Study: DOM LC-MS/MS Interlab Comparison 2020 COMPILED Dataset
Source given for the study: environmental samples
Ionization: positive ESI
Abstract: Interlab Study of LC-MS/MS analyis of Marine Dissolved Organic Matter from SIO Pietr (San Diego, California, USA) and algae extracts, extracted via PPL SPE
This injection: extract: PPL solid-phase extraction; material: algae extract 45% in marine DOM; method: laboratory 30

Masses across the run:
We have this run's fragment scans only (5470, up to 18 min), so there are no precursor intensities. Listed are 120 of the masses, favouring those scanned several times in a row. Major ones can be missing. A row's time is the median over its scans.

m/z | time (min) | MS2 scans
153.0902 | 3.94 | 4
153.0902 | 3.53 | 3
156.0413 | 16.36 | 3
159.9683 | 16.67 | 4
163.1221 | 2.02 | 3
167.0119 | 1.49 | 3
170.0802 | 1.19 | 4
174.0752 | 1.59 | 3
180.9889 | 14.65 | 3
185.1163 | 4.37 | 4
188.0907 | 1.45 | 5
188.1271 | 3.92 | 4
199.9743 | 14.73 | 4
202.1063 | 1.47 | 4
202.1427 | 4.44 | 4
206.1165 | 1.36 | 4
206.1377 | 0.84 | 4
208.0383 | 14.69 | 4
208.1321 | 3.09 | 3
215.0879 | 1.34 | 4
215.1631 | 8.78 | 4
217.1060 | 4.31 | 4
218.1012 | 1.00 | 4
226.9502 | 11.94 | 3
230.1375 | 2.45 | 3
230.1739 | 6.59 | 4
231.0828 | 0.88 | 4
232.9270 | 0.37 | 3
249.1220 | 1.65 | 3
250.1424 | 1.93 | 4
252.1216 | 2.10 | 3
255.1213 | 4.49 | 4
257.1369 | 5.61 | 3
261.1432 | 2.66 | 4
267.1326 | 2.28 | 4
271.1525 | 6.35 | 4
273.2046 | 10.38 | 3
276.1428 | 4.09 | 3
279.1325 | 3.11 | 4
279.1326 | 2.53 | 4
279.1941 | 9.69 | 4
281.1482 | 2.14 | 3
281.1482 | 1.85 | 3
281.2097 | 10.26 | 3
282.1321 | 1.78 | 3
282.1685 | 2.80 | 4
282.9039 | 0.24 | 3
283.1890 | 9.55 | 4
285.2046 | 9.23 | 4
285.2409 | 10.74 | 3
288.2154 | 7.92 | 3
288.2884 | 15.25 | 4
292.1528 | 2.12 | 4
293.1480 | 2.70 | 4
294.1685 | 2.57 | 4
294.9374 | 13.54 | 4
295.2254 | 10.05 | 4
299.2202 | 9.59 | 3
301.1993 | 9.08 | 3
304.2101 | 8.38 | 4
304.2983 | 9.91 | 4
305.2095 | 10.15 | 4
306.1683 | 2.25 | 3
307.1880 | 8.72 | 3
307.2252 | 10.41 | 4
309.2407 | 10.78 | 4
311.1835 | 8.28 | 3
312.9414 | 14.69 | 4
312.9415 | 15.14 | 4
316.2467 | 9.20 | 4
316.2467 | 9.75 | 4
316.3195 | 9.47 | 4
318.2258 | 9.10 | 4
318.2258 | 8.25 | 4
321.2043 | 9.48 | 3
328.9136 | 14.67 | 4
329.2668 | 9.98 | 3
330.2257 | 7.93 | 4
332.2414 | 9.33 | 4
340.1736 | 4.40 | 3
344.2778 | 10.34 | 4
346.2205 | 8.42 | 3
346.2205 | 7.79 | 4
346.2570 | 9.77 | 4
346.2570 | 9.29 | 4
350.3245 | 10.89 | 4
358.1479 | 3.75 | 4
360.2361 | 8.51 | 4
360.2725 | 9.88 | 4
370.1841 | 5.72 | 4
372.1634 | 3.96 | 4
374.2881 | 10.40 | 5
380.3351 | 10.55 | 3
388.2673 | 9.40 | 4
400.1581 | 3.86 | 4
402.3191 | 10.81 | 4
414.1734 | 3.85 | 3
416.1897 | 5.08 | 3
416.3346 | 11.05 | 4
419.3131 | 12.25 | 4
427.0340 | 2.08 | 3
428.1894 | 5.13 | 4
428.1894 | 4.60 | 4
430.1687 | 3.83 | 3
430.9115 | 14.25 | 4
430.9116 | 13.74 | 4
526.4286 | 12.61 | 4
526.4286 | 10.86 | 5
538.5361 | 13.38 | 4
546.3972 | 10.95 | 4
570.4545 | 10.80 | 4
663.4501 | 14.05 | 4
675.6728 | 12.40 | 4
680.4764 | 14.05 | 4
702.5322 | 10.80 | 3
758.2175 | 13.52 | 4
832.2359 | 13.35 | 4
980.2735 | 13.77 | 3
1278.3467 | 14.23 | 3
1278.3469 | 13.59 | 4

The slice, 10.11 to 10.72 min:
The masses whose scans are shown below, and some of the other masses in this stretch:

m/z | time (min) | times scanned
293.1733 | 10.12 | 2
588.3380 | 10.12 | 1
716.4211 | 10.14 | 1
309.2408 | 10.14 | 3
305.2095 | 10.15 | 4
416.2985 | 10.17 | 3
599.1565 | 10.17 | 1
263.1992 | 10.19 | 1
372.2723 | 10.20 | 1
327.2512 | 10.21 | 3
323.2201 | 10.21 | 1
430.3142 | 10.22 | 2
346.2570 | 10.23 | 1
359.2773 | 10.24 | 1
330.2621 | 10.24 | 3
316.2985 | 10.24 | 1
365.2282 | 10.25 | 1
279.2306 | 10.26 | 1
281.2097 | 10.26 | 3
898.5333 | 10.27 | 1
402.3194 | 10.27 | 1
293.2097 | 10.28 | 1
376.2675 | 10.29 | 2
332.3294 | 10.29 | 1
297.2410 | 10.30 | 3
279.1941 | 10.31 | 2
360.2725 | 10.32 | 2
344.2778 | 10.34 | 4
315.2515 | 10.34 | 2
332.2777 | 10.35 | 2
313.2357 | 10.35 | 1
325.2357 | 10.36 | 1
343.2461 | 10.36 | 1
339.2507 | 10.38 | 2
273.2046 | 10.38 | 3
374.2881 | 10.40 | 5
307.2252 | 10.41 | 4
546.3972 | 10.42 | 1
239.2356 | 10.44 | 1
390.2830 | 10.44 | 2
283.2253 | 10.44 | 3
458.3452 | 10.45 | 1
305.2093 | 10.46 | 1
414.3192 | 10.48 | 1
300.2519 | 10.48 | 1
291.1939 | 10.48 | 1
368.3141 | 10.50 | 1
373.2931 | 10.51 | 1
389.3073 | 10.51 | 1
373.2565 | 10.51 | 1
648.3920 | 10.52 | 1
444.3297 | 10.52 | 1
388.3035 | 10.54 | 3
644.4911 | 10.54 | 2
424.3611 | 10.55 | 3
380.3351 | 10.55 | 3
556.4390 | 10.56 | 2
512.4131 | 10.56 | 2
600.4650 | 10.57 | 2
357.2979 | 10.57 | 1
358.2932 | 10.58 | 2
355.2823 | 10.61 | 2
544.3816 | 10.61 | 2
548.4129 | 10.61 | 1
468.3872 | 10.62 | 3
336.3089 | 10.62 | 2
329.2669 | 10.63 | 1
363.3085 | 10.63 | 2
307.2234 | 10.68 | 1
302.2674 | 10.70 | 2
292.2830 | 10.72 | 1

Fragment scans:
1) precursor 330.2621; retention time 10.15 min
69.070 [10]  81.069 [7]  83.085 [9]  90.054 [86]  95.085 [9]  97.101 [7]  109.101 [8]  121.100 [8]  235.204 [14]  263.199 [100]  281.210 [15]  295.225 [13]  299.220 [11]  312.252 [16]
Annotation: The ion is C18H36NO4+.
Fragment ions:
- 312.252 C18H34NO3+ (H2O lost)
- 299.220 C17H31O4+ (CH5N lost)
- 295.225 C18H31O3+ (H2O + NH3 lost)
- 281.210 C17H29O3+
- 263.199 C17H27O2+
- 235.204 C16H27O+
- 121.100 C9H13+
- 109.101 C8H13+
- 97.101 C7H13+
- 95.085 C7H11+
- 90.054 C3H8NO2+
- 83.085 C6H11+
- 81.069 C6H9+
- 69.070 C5H9+

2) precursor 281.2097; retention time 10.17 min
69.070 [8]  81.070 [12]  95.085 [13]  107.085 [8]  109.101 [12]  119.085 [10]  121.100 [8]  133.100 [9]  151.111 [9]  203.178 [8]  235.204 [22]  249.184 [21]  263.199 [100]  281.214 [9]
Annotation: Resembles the [M+H-2H2O]+ spectrum of FA 18:2;O3 (m/z 293.2111); the precursor differs by -C. That gives C17H29O3+. Treat the relationship as a lead only.
Fragment ions:
- 263.199 C17H27O2+ (H2O lost)
- 235.204 C16H27O+ (CH2O2 lost)
- 151.111 C10H15O+
- 133.100 C10H13+
- 121.100 C9H13+
- 119.085 C9H11+
- 109.101 C8H13+
- 107.085 C8H11+
- 95.085 C7H11+
- 81.070 C6H9+
- 69.070 C5H9+

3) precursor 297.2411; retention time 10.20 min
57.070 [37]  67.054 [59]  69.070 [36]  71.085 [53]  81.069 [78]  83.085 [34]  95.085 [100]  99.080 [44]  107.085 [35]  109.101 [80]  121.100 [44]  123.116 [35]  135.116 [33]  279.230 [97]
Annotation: The ion is C18H33O3+.
Fragment ions:
- 279.230 C18H31O2+ (H2O lost)
- 135.116 C10H15+
- 123.116 C9H15+
- 121.100 C9H13+
- 109.101 C8H13+
- 107.085 C8H11+
- 99.080 C6H11O+
- 95.085 C7H11+
- 83.085 C6H11+
- 81.069 C6H9+
- 71.085 C5H11+
- 69.070 C5H9+
- 67.054 C5H7+
- 57.070 C4H9+

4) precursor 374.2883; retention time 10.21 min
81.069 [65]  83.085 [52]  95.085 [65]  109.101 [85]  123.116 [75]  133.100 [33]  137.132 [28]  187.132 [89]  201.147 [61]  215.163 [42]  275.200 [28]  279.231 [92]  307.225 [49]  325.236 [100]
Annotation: The ion is C20H40NO5+.
Fragment ions:
- 325.236 C19H33O4+
- 307.225 C19H31O3+
- 279.231 C18H31O2+
- 215.163 C12H23O3+
- 201.147 C11H21O3+
- 187.132 C10H19O3+
- 137.132 C10H17+
- 133.100 C10H13+
- 123.116 C9H15+
- 109.101 C8H13+
- 95.085 C7H11+
- 83.085 C6H11+
- 81.069 C6H9+

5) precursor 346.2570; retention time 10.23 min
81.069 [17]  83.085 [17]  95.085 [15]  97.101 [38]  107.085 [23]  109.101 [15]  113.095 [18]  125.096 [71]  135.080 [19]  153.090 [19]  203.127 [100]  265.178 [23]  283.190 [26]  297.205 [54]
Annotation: The ion is C18H36NO5+.
Fragment ions:
- 297.205 C17H29O4+
- 283.190 C16H27O4+
- 265.178 C16H25O3+
- 203.127 C10H19O4+
- 153.090 C9H13O2+
- 135.080 C9H11O+
- 125.096 C8H13O+
- 113.095 C7H13O+
- 109.101 C8H13+
- 107.085 C8H11+
- 97.101 C7H13+
- 95.085 C7H11+
- 83.085 C6H11+
- 81.069 C6H9+

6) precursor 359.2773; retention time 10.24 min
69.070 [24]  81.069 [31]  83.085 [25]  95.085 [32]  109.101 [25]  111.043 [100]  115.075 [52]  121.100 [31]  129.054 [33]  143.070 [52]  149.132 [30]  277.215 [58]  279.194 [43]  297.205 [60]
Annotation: C20H39O5+; most likely C20H38O5 as [M+H]+. No structure assigned.
Fragment ions:
- 297.205 C17H29O4+
- 279.194 C17H27O3+
- 277.215 C18H29O2+
- 149.132 C11H17+
- 143.070 C7H11O3+
- 129.054 C6H9O3+
- 121.100 C9H13+
- 115.075 C6H11O2+
- 111.043 C6H7O2+
- 109.101 C8H13+
- 95.085 C7H11+
- 83.085 C6H11+
- 81.069 C6H9+
- 69.070 C5H9+

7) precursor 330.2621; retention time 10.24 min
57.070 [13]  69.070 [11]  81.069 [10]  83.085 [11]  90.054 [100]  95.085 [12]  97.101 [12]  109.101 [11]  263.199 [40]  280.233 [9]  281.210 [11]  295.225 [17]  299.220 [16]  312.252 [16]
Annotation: The ion is C18H36NO4+.
Fragment ions:
- 312.252 C18H34NO3+ (H2O lost)
- 299.220 C17H31O4+ (CH5N lost)
- 295.225 C18H31O3+ (H2O + NH3 lost)
- 281.210 C17H29O3+
- 263.199 C17H27O2+
- 109.101 C8H13+
- 97.101 C7H13+
- 95.085 C7H11+
- 90.054 C3H8NO2+
- 83.085 C6H11+
- 81.069 C6H9+
- 69.070 C5H9+
- 57.070 C4H9+

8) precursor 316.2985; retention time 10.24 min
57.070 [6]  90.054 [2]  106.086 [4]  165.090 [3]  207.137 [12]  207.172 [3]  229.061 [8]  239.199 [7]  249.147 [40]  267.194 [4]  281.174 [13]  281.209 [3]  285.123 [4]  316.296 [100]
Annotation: Low-mass fragments fit 106.086 C4H12NO2+, 57.070 C4H9+.

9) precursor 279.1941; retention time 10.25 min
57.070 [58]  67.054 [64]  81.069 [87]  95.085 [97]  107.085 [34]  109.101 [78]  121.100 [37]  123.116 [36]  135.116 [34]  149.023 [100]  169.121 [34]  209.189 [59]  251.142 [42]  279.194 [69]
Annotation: The ion is C17H27O3+.
Fragment ions:
- 279.194 precursor
- 209.189 C14H25O+ (C3H2O2 lost)
- 169.121 C10H17O2+
- 135.116 C10H15+
- 123.116 C9H15+
- 121.100 C9H13+
- 109.101 C8H13+
- 107.085 C8H11+
- 95.085 C7H11+
- 81.069 C6H9+
- 67.054 C5H7+
- 57.070 C4H9+

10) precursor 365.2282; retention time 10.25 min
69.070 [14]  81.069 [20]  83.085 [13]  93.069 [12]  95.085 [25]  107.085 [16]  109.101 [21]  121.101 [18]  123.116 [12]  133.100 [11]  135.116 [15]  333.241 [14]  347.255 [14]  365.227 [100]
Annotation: The ion is C19H34NaO5+. This ion alone may not settle the call.
Fragment ions:
- 365.227 precursor
- 135.116 C10H15+
- 133.100 C10H13+
- 123.116 C9H15+
- 121.101 C9H13+
- 109.101 C8H13+
- 107.085 C8H11+
- 95.085 C7H11+
- 93.069 C7H9+
- 83.085 C6H11+
- 81.069 C6H9+
- 69.070 C5H9+

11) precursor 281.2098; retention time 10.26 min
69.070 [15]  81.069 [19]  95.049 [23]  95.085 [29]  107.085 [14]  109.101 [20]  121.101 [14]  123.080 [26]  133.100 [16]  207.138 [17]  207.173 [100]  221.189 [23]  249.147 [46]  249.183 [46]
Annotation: The ion is C17H29O3+.
Fragment ions:
- 249.183 C16H25O2+ (CH4O lost)
- 221.189 C15H25O+ (C2H4O2 lost)
- 207.173 C14H23O+ (C3H6O2 lost)
- 133.100 C10H13+
- 123.080 C8H11O+
- 121.101 C9H13+
- 109.101 C8H13+
- 107.085 C8H11+
- 95.085 C7H11+
- 95.049 C6H7O+
- 81.069 C6H9+
- 69.070 C5H9+

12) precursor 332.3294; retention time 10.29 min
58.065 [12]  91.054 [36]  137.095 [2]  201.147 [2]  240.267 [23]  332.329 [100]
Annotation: The ion is C23H42N+. Class: Benzene and substituted derivatives.
Fragment ions:
- 332.329 precursor
- 240.267 C16H34N+ (C7H8 lost)
- 91.054 C7H7+
- 58.065 C3H8N+

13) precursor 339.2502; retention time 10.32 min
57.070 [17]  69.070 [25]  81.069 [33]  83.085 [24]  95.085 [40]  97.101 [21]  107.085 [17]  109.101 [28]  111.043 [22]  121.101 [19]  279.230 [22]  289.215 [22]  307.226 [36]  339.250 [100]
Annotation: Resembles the [M+H-H2O]+ spectrum of FA 18:1;O methyl ester (m/z 295.2632); the precursor differs by +CO2. That gives C20H35O4+. The link is tentative.
Fragment ions:
- 339.250 precursor
- 307.226 C19H31O3+ (CH4O lost)
- 289.215 C19H29O2+
- 121.101 C9H13+
- 111.043 C6H7O2+
- 109.101 C8H13+
- 107.085 C8H11+
- 97.101 C7H13+
- 95.085 C7H11+
- 83.085 C6H11+
- 81.069 C6H9+
- 69.070 C5H9+
- 57.070 C4H9+

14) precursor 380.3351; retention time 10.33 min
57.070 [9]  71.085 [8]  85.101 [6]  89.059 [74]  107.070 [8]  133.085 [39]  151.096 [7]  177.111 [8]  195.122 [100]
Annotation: [M+NH4]+ of C20H42O5; a weak lead is 3,6,9,12-Tetraoxatetracosan-1-ol, CCCCCCCCCCCCOCCOCCOCCOCCO or something close to it. Class: Organooxygen compounds.
Fragment ions:
- 195.122 C8H19O5+
- 151.096 C6H15O4+
- 107.070 C4H11O3+
- 85.101 C6H13+
- 71.085 C5H11+
- 57.070 C4H9+

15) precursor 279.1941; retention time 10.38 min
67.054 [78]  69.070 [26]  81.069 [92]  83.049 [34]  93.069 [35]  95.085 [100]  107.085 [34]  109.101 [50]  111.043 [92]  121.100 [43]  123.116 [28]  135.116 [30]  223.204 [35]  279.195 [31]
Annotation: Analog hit: FA 17:2;O | [M+H-H2O]+ | delta +13.9793 | +O -H2. That gives C17H27O3+. Reads as CH2 oxidized to a carbonyl. The link is tentative.
Fragment ions:
- 279.195 precursor
- 135.116 C10H15+
- 123.116 C9H15+
- 121.100 C9H13+
- 111.043 C6H7O2+
- 109.101 C8H13+
- 107.085 C8H11+
- 95.085 C7H11+
- 93.069 C7H9+
- 83.049 C5H7O+
- 81.069 C6H9+
- 69.070 C5H9+
- 67.054 C5H7+

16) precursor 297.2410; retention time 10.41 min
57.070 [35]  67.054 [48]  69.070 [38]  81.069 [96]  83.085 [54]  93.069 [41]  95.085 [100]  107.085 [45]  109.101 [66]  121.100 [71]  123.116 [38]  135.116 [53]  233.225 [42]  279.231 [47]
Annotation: The ion is C18H33O3+.
Fragment ions:
- 279.231 C18H31O2+ (H2O lost)
- 233.225 C17H29+ (CH2O2 + H2O lost)
- 135.116 C10H15+
- 123.116 C9H15+
- 121.100 C9H13+
- 109.101 C8H13+
- 107.085 C8H11+
- 95.085 C7H11+
- 93.069 C7H9+
- 83.085 C6H11+
- 81.069 C6H9+
- 69.070 C5H9+
- 67.054 C5H7+
- 57.070 C4H9+

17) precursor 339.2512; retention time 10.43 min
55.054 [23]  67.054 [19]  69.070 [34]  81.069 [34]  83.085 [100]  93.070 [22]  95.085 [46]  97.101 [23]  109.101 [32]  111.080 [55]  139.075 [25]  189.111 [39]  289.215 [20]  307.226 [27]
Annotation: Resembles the [M+H]+ spectrum of FA 18:2;O (m/z 297.2424); the precursor differs by +C2H2O. Formula C20H34O4, [M+H]+. The formula is firmer than the structure.
Fragment ions:
- 189.111 C9H17O4+
- 139.075 C8H11O2+
- 111.080 C7H11O+
- 109.101 C8H13+
- 97.101 C7H13+
- 95.085 C7H11+
- 93.070 C7H9+
- 83.085 C6H11+
- 81.069 C6H9+
- 69.070 C5H9+
- 67.054 C5H7+
- 55.054 C4H7+

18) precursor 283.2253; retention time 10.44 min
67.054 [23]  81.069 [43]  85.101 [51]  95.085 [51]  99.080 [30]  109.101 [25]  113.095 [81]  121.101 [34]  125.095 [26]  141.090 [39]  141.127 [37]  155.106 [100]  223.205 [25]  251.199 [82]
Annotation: The ion is C17H31O3+.
Fragment ions:
- 251.199 C16H27O2+ (CH4O lost)
- 223.205 C15H27O+ (C2H4O2 lost)
- 155.106 C9H15O2+
- 141.127 C9H17O+
- 141.090 C8H13O2+
- 125.095 C8H13O+
- 121.101 C9H13+
- 113.095 C7H13O+
- 109.101 C8H13+
- 99.080 C6H11O+
- 95.085 C7H11+
- 85.101 C6H13+
- 81.069 C6H9+
- 67.054 C5H7+

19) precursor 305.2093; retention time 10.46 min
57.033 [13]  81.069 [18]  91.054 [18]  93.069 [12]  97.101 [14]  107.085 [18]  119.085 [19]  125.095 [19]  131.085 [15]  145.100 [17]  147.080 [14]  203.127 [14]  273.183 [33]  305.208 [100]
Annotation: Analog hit: FA 18:3;O2 | [M+H-H2O]+ | delta +12.0000 | +C. That gives C19H29O3+. The link is tentative.
Fragment ions:
- 305.208 precursor
- 147.080 C10H11O+
- 145.100 C11H13+
- 131.085 C10H11+
- 125.095 C8H13O+
- 119.085 C9H11+
- 107.085 C8H11+
- 97.101 C7H13+
- 93.069 C7H9+
- 91.054 C7H7+
- 81.069 C6H9+
- 57.033 C3H5O+

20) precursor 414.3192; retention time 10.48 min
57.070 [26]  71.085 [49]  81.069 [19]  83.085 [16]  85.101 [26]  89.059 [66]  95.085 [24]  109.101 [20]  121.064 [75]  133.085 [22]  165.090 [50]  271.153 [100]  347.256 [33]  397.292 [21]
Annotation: The ion is C23H44NO5+.
Fragment ions:
- 397.292 C23H41O5+ (NH3 lost)
- 347.256 C22H35O3+
- 271.153 C14H23O5+
- 165.090 C10H13O2+
- 121.064 C8H9O+
- 109.101 C8H13+
- 95.085 C7H11+
- 85.101 C6H13+
- 83.085 C6H11+
- 81.069 C6H9+
- 71.085 C5H11+
- 57.070 C4H9+

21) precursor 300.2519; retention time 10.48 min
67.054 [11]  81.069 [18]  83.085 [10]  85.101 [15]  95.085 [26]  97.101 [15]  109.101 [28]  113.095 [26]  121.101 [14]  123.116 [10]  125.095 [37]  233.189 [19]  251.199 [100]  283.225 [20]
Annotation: The ion is C17H34NO3+.
Fragment ions:
- 283.225 C17H31O3+ (NH3 lost)
- 251.199 C16H27O2+
- 233.189 C16H25O+
- 125.095 C8H13O+
- 123.116 C9H15+
- 121.101 C9H13+
- 113.095 C7H13O+
- 109.101 C8H13+
- 97.101 C7H13+
- 95.085 C7H11+
- 85.101 C6H13+
- 83.085 C6H11+
- 81.069 C6H9+
- 67.054 C5H7+

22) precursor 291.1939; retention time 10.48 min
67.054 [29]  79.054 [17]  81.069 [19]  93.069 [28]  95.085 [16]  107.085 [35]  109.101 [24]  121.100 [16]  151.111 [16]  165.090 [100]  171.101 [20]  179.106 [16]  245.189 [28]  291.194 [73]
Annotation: The ion is C18H27O3+.
Fragment ions:
- 291.194 precursor
- 245.189 C17H25O+ (CH2O2 lost)
- 179.106 C11H15O2+
- 171.101 C9H15O3+
- 165.090 C10H13O2+
- 151.111 C10H15O+
- 121.100 C9H13+
- 109.101 C8H13+
- 107.085 C8H11+
- 95.085 C7H11+
- 93.069 C7H9+
- 81.069 C6H9+
- 79.054 C6H7+
- 67.054 C5H7+

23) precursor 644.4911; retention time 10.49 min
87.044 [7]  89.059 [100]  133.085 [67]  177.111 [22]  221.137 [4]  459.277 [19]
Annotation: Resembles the [M+NH4]+ spectrum of Polidocanol (CCCCCCCCCCCCOCCOCCOCCOCCOCCOCCOCCOCCOCCO, m/z 600.4681); the precursor differs by +C2H4O. Likely C32H66O11, observed as [M+NH4]+. Treat the relationship as a lead only.
Fragment ions:
- 459.277 C20H43O11+
- 221.137 C10H21O5+
- 177.111 C8H17O4+
- 133.085 C6H13O3+
- 89.059 C4H9O2+
- 87.044 C4H7O2+

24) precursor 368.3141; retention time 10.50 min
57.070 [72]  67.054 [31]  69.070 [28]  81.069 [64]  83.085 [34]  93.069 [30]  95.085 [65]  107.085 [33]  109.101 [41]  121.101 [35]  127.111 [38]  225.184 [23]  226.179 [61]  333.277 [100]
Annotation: C22H42NO3+; most likely C22H41NO3 as [M+H]+. No structure assigned.
Fragment ions:
- 333.277 C22H37O2+ (H2O + NH3 lost)
- 226.179 C13H24NO2+
- 225.184 C14H25O2+
- 127.111 C8H15O+
- 121.101 C9H13+
- 109.101 C8H13+
- 107.085 C8H11+
- 95.085 C7H11+
- 93.069 C7H9+
- 83.085 C6H11+
- 81.069 C6H9+
- 69.070 C5H9+
- 67.054 C5H7+
- 57.070 C4H9+

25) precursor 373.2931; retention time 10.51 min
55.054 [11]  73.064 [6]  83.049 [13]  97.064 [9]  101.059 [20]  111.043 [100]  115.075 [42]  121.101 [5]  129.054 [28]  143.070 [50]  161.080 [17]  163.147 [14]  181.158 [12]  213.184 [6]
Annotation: C21H41O5+; most likely C21H40O5 as [M+H]+. No structure assigned.
Fragment ions:
- 213.184 C13H25O2+
- 181.158 C12H21O+
- 163.147 C12H19+
- 161.080 C7H13O4+
- 143.070 C7H11O3+
- 129.054 C6H9O3+
- 121.101 C9H13+
- 115.075 C6H11O2+
- 111.043 C6H7O2+
- 101.059 C5H9O2+
- 97.064 C6H9O+
- 83.049 C5H7O+
- 73.064 C4H9O+
- 55.054 C4H7+

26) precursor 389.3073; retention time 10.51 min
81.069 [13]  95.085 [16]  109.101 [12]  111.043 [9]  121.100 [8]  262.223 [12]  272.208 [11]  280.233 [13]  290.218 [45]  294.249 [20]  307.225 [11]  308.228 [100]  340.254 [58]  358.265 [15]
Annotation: Tentative composition C21H42NO5+. The selected precursor is its M+1 isotope peak.

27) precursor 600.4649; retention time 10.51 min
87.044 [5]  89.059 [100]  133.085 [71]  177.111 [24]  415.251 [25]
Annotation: [M+NH4]+ of C30H62O10; probably Polidocanol, CCCCCCCCCCCCOCCOCCOCCOCCOCCOCCOCCOCCOCCO or a near isomer. Class: Organooxygen compounds.
Fragment ions:
- 415.251 C18H39O10+
- 177.111 C8H17O4+
- 133.085 C6H13O3+
- 89.059 C4H9O2+
- 87.044 C4H7O2+

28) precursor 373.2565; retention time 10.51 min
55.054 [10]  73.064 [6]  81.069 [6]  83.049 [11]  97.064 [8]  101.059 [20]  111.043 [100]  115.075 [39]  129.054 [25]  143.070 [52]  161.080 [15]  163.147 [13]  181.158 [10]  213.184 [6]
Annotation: C20H37O6+; most likely C20H36O6 as [M+H]+. No structure assigned. Class: Fatty Acyls.
Fragment ions:
- 213.184 C13H25O2+
- 181.158 C12H21O+
- 163.147 C12H19+
- 161.080 C7H13O4+
- 143.070 C7H11O3+
- 129.054 C6H9O3+
- 115.075 C6H11O2+
- 111.043 C6H7O2+
- 101.059 C5H9O2+
- 97.064 C6H9O+
- 83.049 C5H7O+
- 81.069 C6H9+
- 73.064 C4H9O+
- 55.054 C4H7+

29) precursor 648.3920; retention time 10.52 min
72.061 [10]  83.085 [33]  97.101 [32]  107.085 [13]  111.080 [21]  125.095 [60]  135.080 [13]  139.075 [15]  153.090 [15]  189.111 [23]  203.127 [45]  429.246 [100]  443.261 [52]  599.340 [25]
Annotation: C32H58NO12+; most likely C32H54O12 as [M+NH4]+. No structure assigned.
Fragment ions:
- 599.340 C31H51O11+
- 443.261 C23H39O8+
- 429.246 C22H37O8+
- 203.127 C10H19O4+
- 189.111 C9H17O4+
- 153.090 C9H13O2+
- 139.075 C8H11O2+
- 135.080 C9H11O+
- 125.095 C8H13O+
- 111.080 C7H11O+
- 107.085 C8H11+
- 97.101 C7H13+
- 83.085 C6H11+

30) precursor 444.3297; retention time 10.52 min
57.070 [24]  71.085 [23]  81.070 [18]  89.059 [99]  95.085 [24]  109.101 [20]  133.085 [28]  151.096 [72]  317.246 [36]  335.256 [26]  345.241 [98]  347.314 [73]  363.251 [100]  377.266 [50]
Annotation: C24H46NO6+; most likely C24H42O6 as [M+NH4]+. No structure assigned.
Fragment ions:
- 377.266 C23H37O4+
- 363.251 C22H35O4+
- 347.314 C20H43O4+ (C4H3NO2 lost)
- 345.241 C22H33O3+
- 335.256 C21H35O3+
- 317.246 C21H33O2+
- 151.096 C6H15O4+
- 109.101 C8H13+
- 95.085 C7H11+
- 81.070 C6H9+
- 71.085 C5H11+
- 57.070 C4H9+

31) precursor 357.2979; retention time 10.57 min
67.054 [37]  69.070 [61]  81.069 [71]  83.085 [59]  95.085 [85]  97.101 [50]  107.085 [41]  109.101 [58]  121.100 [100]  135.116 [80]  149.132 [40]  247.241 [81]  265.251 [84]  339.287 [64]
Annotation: Lipid MG 18:1 (C21H40O4, [M+H]+), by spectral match. Belongs to monoacylglycerol.
Fragment ions:
- 339.287 C21H39O3+ (H2O lost)
- 265.251 C18H33O+ (C3H8O3 lost)
- 247.241 C18H31+
- 149.132 C11H17+
- 135.116 C10H15+
- 121.100 C9H13+
- 109.101 C8H13+
- 107.085 C8H11+
- 97.101 C7H13+
- 95.085 C7H11+
- 83.085 C6H11+
- 81.069 C6H9+
- 69.070 C5H9+
- 67.054 C5H7+

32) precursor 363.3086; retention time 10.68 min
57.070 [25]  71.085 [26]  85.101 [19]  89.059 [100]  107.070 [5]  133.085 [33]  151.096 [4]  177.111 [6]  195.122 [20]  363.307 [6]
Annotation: This mass peaks at the same time as that of scan 14, and together they fit one molecule, C20H42O5, as [M+NH4]+ there and [M+H]+ here. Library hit: 3,6,9,12-Tetraoxatetracosan-1-ol; C20H42O5; [M+H]+; C(COCCOCCOCCO)OCCCCCCCCCCCC. Branching and double-bond position are not determined by this spectrum.
Fragment ions:
- 363.307 precursor
- 195.122 C8H19O5+
- 151.096 C6H15O4+
- 107.070 C4H11O3+
- 85.101 C6H13+
- 71.085 C5H11+
- 57.070 C4H9+

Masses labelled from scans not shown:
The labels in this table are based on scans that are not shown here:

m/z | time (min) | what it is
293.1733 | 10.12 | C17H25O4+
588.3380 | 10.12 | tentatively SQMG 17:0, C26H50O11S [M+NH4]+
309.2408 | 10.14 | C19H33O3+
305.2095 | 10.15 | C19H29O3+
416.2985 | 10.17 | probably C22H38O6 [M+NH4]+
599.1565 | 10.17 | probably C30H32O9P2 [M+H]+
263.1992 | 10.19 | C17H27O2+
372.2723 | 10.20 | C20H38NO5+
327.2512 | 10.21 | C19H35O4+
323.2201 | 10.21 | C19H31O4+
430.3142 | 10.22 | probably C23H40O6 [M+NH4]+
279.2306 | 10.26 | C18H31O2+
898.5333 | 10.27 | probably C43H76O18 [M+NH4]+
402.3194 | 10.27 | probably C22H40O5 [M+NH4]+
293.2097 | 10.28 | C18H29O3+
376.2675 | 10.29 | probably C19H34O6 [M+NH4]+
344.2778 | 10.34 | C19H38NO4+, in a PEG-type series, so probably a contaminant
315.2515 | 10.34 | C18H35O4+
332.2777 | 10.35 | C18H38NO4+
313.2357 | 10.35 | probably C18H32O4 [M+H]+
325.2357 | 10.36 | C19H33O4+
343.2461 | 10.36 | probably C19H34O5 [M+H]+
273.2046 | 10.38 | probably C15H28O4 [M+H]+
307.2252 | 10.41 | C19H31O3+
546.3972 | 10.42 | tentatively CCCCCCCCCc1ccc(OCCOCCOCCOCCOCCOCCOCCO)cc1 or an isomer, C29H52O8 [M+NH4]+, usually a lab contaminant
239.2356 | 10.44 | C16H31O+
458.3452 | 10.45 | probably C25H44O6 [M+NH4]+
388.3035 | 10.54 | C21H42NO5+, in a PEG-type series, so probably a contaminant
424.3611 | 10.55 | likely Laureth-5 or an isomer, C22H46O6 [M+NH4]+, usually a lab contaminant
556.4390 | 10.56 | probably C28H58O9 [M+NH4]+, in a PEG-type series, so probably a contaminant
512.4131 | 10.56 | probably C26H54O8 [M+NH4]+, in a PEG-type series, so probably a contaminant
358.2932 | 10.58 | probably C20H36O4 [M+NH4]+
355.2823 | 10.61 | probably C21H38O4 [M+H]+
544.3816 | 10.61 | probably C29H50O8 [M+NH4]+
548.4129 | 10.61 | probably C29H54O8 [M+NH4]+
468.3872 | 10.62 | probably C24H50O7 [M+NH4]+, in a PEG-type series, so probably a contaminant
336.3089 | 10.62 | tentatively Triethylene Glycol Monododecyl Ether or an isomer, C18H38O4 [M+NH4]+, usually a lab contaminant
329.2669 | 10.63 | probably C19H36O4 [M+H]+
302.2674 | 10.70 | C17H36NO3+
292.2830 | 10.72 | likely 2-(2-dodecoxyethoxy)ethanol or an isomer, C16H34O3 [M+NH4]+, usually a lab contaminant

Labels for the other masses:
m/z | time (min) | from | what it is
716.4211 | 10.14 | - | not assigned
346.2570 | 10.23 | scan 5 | C18H36NO5+
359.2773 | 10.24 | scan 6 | probably C20H38O5 [M+H]+
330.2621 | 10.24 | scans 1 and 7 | C18H36NO4+
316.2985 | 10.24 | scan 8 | not assigned
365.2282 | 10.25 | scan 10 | probably C19H34NaO5+
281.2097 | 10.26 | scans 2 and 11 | C17H29O3+
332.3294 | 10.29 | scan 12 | C23H42N+
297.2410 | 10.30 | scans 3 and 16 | C18H33O3+
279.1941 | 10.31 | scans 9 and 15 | C17H27O3+
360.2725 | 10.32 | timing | probably [M+NH4]+ of the molecule that gives 343.2461 (C19H34O5)
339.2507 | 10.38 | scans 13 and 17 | probably C20H34O4 [M+H]+
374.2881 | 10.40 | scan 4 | C20H40NO5+
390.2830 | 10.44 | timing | probably [M+NH4]+ of the molecule that gives 373.2565 (C20H36O6)
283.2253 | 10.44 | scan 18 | C17H31O3+
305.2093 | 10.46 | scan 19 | C19H29O3+
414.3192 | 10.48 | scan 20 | C23H44NO5+
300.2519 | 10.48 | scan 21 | C17H34NO3+, in a PEG-type series, so probably a contaminant
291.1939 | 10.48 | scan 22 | C18H27O3+
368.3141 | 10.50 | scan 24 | probably C22H41NO3 [M+H]+
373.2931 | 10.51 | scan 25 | probably C21H40O5 [M+H]+
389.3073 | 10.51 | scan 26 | perhaps an isotope peak of C21H42NO5+
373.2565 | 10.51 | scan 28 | probably C20H36O6 [M+H]+
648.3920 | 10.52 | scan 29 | probably C32H54O12 [M+NH4]+
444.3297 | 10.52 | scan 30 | probably C24H42O6 [M+NH4]+
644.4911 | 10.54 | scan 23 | probably C32H66O11 [M+NH4]+, in a PEG-type series, so probably a contaminant
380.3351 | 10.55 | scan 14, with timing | probably [M+NH4]+ of the molecule that gives 363.3085 (putatively 3,6,9,12-Tetraoxatetracosan-1-ol or an isomer), usually a lab contaminant
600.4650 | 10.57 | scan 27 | likely Polidocanol or an isomer, C30H62O10 [M+NH4]+, usually a lab contaminant
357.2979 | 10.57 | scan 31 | putatively MG 18:1, C21H40O4 [M+H]+
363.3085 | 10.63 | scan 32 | putatively 3,6,9,12-Tetraoxatetracosan-1-ol or an isomer, C20H42O5 [M+H]+, usually a lab contaminant
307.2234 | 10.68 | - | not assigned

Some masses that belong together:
- At 10.36 min, 2 masses probably come from one molecule, C19H34O5: 343.2461 [M+H]+ and 360.2725 [M+NH4]+.
- At 10.51 min, 2 masses probably come from one molecule, C20H36O6: 373.2565 [M+H]+ and 390.2830 [M+NH4]+.
- At 10.63 min, 2 masses probably come from one molecule, putatively 3,6,9,12-Tetraoxatetracosan-1-ol or an isomer (C20H42O5), usually a lab contaminant: 363.3085 [M+H]+ and 380.3351 [M+NH4]+.